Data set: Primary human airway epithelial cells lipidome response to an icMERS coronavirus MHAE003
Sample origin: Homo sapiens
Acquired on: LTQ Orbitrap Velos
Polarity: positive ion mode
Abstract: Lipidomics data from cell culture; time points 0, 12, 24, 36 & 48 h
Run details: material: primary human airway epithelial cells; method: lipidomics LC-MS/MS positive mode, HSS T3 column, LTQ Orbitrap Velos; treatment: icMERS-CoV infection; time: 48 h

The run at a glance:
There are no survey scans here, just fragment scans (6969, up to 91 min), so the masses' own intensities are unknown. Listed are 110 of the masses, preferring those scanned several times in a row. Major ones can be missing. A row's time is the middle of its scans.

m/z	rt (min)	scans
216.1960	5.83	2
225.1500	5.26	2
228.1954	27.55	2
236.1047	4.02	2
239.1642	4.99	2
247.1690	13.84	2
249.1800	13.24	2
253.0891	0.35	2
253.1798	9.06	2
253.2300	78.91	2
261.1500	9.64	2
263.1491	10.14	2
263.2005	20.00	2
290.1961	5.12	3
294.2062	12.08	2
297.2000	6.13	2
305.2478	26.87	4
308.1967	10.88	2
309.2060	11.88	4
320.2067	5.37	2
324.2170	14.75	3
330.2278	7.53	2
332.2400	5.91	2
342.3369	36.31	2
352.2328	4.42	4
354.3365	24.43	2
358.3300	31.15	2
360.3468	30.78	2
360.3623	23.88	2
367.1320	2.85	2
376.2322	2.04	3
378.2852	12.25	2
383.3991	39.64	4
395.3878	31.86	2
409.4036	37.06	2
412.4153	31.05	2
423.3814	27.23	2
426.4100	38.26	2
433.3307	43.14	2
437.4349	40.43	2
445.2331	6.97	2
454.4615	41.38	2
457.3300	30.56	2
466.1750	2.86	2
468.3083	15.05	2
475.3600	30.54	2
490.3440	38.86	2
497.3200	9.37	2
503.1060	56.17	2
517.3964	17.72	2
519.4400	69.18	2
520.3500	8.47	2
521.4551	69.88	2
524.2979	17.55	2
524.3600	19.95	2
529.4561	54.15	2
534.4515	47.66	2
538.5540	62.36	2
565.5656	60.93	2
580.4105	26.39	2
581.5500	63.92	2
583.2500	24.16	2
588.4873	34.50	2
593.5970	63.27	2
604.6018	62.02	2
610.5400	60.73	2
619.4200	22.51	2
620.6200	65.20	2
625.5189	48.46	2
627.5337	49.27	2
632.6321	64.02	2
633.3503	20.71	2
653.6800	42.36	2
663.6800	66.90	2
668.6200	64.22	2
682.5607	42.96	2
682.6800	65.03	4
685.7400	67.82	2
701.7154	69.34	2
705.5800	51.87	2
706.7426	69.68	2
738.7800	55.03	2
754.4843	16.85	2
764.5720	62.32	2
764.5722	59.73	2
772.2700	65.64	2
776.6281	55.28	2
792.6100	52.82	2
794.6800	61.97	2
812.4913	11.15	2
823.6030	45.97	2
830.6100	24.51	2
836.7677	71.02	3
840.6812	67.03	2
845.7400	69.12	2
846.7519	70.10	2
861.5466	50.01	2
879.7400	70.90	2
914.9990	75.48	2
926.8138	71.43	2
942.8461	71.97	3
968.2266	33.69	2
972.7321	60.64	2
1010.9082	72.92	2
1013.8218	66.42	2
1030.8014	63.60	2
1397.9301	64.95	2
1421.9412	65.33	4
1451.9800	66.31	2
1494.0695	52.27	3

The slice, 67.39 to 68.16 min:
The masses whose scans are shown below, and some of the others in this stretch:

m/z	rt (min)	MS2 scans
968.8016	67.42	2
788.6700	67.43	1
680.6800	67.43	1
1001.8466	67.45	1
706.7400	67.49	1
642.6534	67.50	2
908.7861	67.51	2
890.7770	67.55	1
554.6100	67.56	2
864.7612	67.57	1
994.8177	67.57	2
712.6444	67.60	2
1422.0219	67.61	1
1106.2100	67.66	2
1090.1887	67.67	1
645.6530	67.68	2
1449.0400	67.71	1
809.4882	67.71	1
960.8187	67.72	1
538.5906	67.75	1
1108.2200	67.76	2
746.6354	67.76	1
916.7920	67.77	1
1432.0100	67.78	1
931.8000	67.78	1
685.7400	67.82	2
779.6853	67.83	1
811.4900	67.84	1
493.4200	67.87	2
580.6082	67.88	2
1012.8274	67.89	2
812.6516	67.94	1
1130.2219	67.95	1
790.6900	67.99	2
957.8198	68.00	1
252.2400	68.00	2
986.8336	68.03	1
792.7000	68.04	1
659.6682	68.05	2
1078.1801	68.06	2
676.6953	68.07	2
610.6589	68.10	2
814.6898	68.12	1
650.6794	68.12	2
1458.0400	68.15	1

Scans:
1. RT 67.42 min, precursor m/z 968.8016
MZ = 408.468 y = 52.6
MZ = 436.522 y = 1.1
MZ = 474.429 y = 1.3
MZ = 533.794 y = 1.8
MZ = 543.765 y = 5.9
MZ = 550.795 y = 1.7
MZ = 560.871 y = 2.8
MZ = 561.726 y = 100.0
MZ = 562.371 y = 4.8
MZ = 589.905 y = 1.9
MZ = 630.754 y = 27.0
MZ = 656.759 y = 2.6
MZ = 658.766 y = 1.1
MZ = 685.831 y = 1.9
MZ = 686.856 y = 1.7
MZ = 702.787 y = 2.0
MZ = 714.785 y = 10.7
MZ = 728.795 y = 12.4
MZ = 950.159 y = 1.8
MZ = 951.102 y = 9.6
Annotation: Tentative composition C57H111NO8P+. This scan alone may not settle the call.

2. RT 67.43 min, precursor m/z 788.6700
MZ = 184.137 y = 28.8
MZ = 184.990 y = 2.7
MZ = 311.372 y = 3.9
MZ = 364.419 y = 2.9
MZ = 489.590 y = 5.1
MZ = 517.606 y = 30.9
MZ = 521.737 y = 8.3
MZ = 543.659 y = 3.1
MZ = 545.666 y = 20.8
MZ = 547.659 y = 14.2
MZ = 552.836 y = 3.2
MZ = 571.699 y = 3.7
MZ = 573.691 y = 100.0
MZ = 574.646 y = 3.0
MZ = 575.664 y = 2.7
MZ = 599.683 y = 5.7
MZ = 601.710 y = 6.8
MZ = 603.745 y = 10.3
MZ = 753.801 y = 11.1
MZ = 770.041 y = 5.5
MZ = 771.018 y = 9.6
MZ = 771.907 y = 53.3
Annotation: Tentative composition C49H90NO6+. This scan alone may not settle the call. Some main peaks are unassigned, so the spectrum may be mixed.

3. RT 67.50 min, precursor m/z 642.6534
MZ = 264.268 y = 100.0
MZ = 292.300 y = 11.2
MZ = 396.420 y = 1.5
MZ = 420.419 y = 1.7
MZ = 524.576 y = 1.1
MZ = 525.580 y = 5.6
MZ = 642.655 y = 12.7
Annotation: Tentative composition C44H84NO+. This ion alone may not settle the call.
Assigned peaks: 264.268 = C18H34N+; 292.300 = C20H38N+; 642.655 = C44H84NO+ (precursor)

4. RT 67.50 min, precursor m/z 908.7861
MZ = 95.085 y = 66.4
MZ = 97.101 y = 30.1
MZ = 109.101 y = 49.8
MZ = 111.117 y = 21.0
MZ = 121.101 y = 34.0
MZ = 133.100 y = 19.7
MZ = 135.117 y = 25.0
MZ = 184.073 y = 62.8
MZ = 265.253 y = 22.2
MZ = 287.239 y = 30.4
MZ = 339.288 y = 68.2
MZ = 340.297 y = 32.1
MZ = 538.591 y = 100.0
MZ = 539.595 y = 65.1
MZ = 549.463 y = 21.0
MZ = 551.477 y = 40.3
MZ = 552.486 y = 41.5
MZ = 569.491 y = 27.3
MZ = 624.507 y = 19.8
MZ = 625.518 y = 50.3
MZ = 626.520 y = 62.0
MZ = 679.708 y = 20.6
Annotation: Small ions: 135.117 C10H15+, 121.101 C9H13+, 111.117 C8H15+, 109.101 C8H13+, 97.101 C7H13+, 95.085 C7H11+. No confident formula. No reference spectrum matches.

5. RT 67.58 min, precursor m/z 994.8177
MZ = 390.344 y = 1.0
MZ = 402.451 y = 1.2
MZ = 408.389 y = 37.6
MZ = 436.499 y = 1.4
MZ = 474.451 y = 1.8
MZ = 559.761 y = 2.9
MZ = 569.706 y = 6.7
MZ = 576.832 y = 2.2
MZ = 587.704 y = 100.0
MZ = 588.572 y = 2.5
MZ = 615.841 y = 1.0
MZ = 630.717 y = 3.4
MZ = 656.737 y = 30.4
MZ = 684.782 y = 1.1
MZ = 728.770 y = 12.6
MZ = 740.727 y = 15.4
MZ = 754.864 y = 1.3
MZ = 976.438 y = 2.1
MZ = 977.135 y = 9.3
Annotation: Tentative composition C59H113NO8P+. This scan alone may not settle the call.

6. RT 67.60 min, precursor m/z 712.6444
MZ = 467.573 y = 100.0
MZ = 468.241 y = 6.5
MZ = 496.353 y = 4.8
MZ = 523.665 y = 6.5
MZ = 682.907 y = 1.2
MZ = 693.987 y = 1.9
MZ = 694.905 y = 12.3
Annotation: Tentative composition C43H86NO6+.

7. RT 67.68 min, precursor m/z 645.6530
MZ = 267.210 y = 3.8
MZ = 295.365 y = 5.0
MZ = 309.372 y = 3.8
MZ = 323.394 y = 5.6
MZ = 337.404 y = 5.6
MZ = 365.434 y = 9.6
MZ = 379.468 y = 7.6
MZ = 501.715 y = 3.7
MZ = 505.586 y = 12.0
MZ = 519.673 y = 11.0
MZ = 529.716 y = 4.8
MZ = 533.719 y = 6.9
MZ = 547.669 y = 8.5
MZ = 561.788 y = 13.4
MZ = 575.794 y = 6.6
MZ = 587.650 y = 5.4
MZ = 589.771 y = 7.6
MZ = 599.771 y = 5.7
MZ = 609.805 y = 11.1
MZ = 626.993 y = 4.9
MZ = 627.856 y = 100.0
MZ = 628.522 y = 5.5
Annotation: Reads as inorganic or metal-containing ion.

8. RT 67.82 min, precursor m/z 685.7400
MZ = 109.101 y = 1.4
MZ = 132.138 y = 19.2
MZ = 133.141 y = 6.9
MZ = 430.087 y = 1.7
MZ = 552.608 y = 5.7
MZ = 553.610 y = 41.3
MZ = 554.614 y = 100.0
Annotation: Reads as inorganic or metal-containing ion. This scan alone may not settle the call.

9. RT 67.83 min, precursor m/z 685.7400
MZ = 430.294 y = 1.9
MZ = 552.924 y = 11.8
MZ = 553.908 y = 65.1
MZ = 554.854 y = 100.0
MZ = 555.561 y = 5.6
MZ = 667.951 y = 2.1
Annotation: Reads as inorganic or metal-containing ion.

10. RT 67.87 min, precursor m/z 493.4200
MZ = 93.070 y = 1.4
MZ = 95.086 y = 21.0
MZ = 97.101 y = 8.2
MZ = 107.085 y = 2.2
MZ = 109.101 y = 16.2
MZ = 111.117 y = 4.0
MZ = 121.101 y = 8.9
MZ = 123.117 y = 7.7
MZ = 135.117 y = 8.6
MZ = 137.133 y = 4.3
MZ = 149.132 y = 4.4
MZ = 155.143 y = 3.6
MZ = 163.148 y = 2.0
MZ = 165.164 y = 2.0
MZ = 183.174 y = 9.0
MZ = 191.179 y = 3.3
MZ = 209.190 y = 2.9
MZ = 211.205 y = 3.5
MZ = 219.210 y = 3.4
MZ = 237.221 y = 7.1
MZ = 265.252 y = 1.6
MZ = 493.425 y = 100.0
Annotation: Tentative composition C29H58NaO4+. Possibly formed in the source.
Assigned peaks: 93.070 = C7H9+; 95.086 = C7H11+; 97.101 = C7H13+; 107.085 = C8H11+; 109.101 = C8H13+; 111.117 = C8H15+; 121.101 = C9H13+; 123.117 = C9H15+; 135.117 = C10H15+; 137.133 = C10H17+; 149.132 = C11H17+; 155.143 = C10H19O+; 163.148 = C12H19+; 165.164 = C12H21+; 183.174 = C12H23O+; 191.179 = C14H23+; 209.190 = C14H25O+; 211.205 = C14H27O+; 219.210 = C16H27+; 237.221 = C16H29O+; 265.252 = C18H33O+; 493.425 = C29H58NaO4+ (precursor)

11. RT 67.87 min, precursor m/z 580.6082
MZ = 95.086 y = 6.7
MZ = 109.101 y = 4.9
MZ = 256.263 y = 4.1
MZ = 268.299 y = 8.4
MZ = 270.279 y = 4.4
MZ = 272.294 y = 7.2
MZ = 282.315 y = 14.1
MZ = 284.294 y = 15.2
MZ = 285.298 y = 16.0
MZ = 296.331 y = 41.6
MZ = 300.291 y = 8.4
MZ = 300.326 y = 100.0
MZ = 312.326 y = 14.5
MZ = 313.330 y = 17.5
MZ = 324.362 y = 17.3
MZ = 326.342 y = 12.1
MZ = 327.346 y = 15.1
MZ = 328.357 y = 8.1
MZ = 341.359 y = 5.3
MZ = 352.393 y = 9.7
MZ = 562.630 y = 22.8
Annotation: Reads as inorganic or metal-containing ion. This scan alone may not settle the call.

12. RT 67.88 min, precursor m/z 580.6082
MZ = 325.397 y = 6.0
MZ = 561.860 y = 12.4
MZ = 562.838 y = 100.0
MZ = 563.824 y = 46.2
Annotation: Reads as inorganic or metal-containing ion.

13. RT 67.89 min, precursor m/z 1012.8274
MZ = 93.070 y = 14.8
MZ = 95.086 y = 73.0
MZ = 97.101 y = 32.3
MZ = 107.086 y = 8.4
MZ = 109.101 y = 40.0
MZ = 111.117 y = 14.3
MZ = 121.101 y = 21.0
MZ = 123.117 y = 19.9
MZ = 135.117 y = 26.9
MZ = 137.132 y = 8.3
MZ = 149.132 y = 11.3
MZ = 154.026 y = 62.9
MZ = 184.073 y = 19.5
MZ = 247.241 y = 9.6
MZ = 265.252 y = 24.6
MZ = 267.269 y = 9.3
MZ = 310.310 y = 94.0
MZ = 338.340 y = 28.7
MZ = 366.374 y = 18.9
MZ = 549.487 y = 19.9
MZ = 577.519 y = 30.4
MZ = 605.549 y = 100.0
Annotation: Small ions: 149.132 C11H17+, 137.132 C10H17+, 135.117 C10H15+, 123.117 C9H15+, 121.101 C9H13+, 111.117 C8H15+, 109.101 C8H13+, 107.086 C8H11+, 97.101 C7H13+, 95.086 C7H11+, 93.070 C7H9+. No confident formula. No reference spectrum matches.

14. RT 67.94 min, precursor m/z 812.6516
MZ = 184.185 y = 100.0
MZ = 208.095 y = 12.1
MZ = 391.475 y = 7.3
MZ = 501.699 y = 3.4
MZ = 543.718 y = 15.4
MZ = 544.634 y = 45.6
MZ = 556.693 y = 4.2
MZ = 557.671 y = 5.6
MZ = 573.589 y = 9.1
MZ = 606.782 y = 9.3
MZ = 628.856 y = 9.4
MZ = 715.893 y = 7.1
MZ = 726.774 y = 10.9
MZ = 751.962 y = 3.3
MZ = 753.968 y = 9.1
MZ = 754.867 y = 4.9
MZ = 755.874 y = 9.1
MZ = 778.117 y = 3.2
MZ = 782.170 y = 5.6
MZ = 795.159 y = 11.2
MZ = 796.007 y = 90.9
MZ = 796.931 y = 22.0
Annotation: Tentative composition C47H91NO7P+. This scan alone may not settle the call. Some main peaks are unassigned, so the spectrum may be mixed.

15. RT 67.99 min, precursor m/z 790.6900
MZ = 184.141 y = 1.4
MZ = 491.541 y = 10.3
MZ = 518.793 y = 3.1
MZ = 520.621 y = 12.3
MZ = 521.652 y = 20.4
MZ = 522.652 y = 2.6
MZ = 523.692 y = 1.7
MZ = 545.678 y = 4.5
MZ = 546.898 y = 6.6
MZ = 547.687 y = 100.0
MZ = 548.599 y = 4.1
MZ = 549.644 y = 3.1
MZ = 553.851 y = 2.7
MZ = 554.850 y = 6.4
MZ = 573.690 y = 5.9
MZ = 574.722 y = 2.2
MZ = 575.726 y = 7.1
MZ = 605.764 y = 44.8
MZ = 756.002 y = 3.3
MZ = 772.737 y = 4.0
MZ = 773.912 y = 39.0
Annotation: Composition C49H92NO6+; not identified further. This scan alone may not settle the call.

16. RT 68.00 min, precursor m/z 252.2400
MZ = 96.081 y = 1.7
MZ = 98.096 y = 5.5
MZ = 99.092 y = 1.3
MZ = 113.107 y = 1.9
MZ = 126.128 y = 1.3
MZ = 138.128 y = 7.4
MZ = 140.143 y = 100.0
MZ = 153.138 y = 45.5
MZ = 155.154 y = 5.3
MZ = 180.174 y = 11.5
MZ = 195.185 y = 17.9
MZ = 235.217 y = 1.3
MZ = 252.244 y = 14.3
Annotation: C15H30N3+; most likely C15H29N3 as [M+H]+. No structure assigned.
Assigned peaks: 98.096 = C6H12N+ (loss of C9H18N2); 138.128 = C9H16N+ (loss of C6H14N2); 140.143 = C9H18N+ (loss of C6H12N2); 153.138 = C9H17N2+ (loss of C6H13N); 155.154 = C9H19N2+ (loss of C6H11N); 180.174 = C12H22N+ (loss of C3H8N2); 195.185 = C12H23N2+ (loss of C3H7N); 252.244 = C15H30N3+ (precursor)

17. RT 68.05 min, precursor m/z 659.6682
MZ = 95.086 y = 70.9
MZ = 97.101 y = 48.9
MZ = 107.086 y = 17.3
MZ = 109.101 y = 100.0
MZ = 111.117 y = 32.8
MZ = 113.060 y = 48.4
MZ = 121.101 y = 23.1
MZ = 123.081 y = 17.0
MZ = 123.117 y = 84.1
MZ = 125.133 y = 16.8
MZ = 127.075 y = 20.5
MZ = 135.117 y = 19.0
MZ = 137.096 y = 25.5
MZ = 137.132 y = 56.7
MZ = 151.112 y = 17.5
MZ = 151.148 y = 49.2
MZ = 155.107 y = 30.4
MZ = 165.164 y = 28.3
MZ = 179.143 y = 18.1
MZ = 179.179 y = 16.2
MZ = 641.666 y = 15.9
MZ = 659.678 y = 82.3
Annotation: Ranked ion formulas (unconfirmed): C45H87O2+ 0.88. Under C45H87O2+: assigned ions: 179.179 C13H23+, 179.143 C12H19O+, 165.164 C12H21+, 155.107 C9H15O2+, 151.148 C11H19+, 151.112 C10H15O+, 137.132 C10H17+, 137.096 C9H13O+, 135.117 C10H15+, 127.075 C7H11O2+, 125.133 C9H17+, 123.117 C9H15+, 123.081 C8H11O+, 121.101 C9H13+, 113.060 C6H9O2+, 111.117 C8H15+, 109.101 C8H13+, 107.086 C8H11+, 97.101 C7H13+, 95.086 C7H11+. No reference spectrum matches.

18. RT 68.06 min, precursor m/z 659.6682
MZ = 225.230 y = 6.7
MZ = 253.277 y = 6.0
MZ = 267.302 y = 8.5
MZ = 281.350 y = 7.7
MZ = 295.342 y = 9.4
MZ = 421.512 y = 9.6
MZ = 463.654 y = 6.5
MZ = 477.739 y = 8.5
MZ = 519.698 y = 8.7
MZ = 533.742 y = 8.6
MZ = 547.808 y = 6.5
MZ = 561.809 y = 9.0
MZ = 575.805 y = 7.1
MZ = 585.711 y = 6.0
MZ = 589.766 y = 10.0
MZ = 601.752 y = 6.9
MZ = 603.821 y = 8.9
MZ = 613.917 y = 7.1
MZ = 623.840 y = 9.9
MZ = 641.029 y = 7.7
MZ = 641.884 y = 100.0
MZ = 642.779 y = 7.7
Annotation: Reads as inorganic or metal-containing ion.

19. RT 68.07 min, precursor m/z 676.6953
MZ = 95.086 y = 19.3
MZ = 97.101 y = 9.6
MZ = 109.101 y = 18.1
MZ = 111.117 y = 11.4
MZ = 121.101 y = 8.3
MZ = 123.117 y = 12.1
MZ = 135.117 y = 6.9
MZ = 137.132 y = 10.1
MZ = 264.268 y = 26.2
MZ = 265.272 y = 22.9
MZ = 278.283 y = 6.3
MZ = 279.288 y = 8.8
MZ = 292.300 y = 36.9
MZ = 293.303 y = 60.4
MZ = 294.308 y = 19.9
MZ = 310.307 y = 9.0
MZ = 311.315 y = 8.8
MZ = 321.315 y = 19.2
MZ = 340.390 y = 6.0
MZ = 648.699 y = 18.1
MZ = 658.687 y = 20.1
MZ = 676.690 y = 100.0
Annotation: Precursor loses H2O to 658.687, CO to 648.699. Small ions: 137.132 C10H17+, 135.117 C10H15+, 123.117 C9H15+, 121.101 C9H13+, 111.117 C8H15+, 109.101 C8H13+, 97.101 C7H13+, 95.086 C7H11+. No confident formula. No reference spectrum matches.

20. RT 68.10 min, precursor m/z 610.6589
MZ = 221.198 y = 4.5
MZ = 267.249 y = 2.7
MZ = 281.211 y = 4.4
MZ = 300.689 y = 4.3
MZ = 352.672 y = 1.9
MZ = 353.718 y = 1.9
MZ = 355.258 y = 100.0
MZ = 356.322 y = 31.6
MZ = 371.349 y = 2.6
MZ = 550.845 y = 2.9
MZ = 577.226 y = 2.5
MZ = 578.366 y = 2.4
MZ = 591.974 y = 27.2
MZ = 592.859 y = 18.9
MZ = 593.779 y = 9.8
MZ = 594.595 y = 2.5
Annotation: Reads as siloxane background ion. This scan alone may not settle the call.

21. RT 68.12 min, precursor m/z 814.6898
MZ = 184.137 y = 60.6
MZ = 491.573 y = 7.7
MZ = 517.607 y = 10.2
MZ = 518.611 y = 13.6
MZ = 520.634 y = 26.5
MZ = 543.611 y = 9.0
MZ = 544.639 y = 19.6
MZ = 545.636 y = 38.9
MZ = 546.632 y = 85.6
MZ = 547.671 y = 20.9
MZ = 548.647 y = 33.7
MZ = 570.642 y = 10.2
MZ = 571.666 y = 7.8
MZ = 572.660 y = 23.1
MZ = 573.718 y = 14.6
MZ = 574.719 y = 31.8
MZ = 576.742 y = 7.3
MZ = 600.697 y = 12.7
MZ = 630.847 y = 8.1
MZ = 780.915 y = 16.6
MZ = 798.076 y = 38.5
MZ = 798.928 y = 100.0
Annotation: Tentative composition C51H92NO6+.

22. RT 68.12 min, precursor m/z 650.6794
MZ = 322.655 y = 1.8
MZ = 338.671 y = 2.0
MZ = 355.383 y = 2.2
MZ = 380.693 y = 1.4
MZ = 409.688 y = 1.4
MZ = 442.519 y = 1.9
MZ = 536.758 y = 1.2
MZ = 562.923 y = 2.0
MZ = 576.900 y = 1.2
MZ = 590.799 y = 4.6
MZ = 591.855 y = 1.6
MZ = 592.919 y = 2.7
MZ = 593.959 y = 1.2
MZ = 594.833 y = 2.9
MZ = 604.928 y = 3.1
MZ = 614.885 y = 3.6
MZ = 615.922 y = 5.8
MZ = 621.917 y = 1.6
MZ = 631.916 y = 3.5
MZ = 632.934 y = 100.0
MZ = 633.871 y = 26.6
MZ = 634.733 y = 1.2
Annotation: Tentative composition C43H88NO2+. This scan alone may not settle the call.

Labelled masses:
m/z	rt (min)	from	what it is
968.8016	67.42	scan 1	tentatively C57H111NO8P+
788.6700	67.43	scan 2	tentatively C49H90NO6+ (the spectrum may be mixed)
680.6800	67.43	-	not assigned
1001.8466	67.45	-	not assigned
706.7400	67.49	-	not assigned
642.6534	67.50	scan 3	tentatively C44H84NO+
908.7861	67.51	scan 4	not assigned
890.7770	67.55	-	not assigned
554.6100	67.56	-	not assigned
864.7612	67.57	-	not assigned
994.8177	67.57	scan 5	tentatively C59H113NO8P+
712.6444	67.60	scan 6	tentatively C43H86NO6+
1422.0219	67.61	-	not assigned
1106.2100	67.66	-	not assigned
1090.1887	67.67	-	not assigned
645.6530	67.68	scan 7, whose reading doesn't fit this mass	not assigned
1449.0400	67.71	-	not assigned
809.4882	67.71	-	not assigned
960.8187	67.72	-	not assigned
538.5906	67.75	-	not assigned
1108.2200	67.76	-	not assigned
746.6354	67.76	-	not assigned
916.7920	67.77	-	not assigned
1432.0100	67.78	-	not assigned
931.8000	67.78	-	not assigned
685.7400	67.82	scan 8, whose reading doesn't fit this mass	not assigned
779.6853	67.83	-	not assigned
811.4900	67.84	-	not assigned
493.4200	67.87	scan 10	tentatively C29H58NaO4+
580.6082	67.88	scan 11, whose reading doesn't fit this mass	not assigned
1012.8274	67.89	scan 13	not assigned
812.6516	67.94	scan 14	tentatively C47H91NO7P+ (the spectrum may be mixed)
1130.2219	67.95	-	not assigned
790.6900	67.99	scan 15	probably C49H92NO6+
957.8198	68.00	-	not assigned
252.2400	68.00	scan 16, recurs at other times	probably C15H29N3 [M+H]+ (perhaps background, or a peak's tail)
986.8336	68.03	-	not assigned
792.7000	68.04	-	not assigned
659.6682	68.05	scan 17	not assigned
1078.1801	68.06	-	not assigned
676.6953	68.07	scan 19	not assigned
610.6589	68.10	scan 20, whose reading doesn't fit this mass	not assigned
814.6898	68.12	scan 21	tentatively C51H92NO6+
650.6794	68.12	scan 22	tentatively C43H88NO2+
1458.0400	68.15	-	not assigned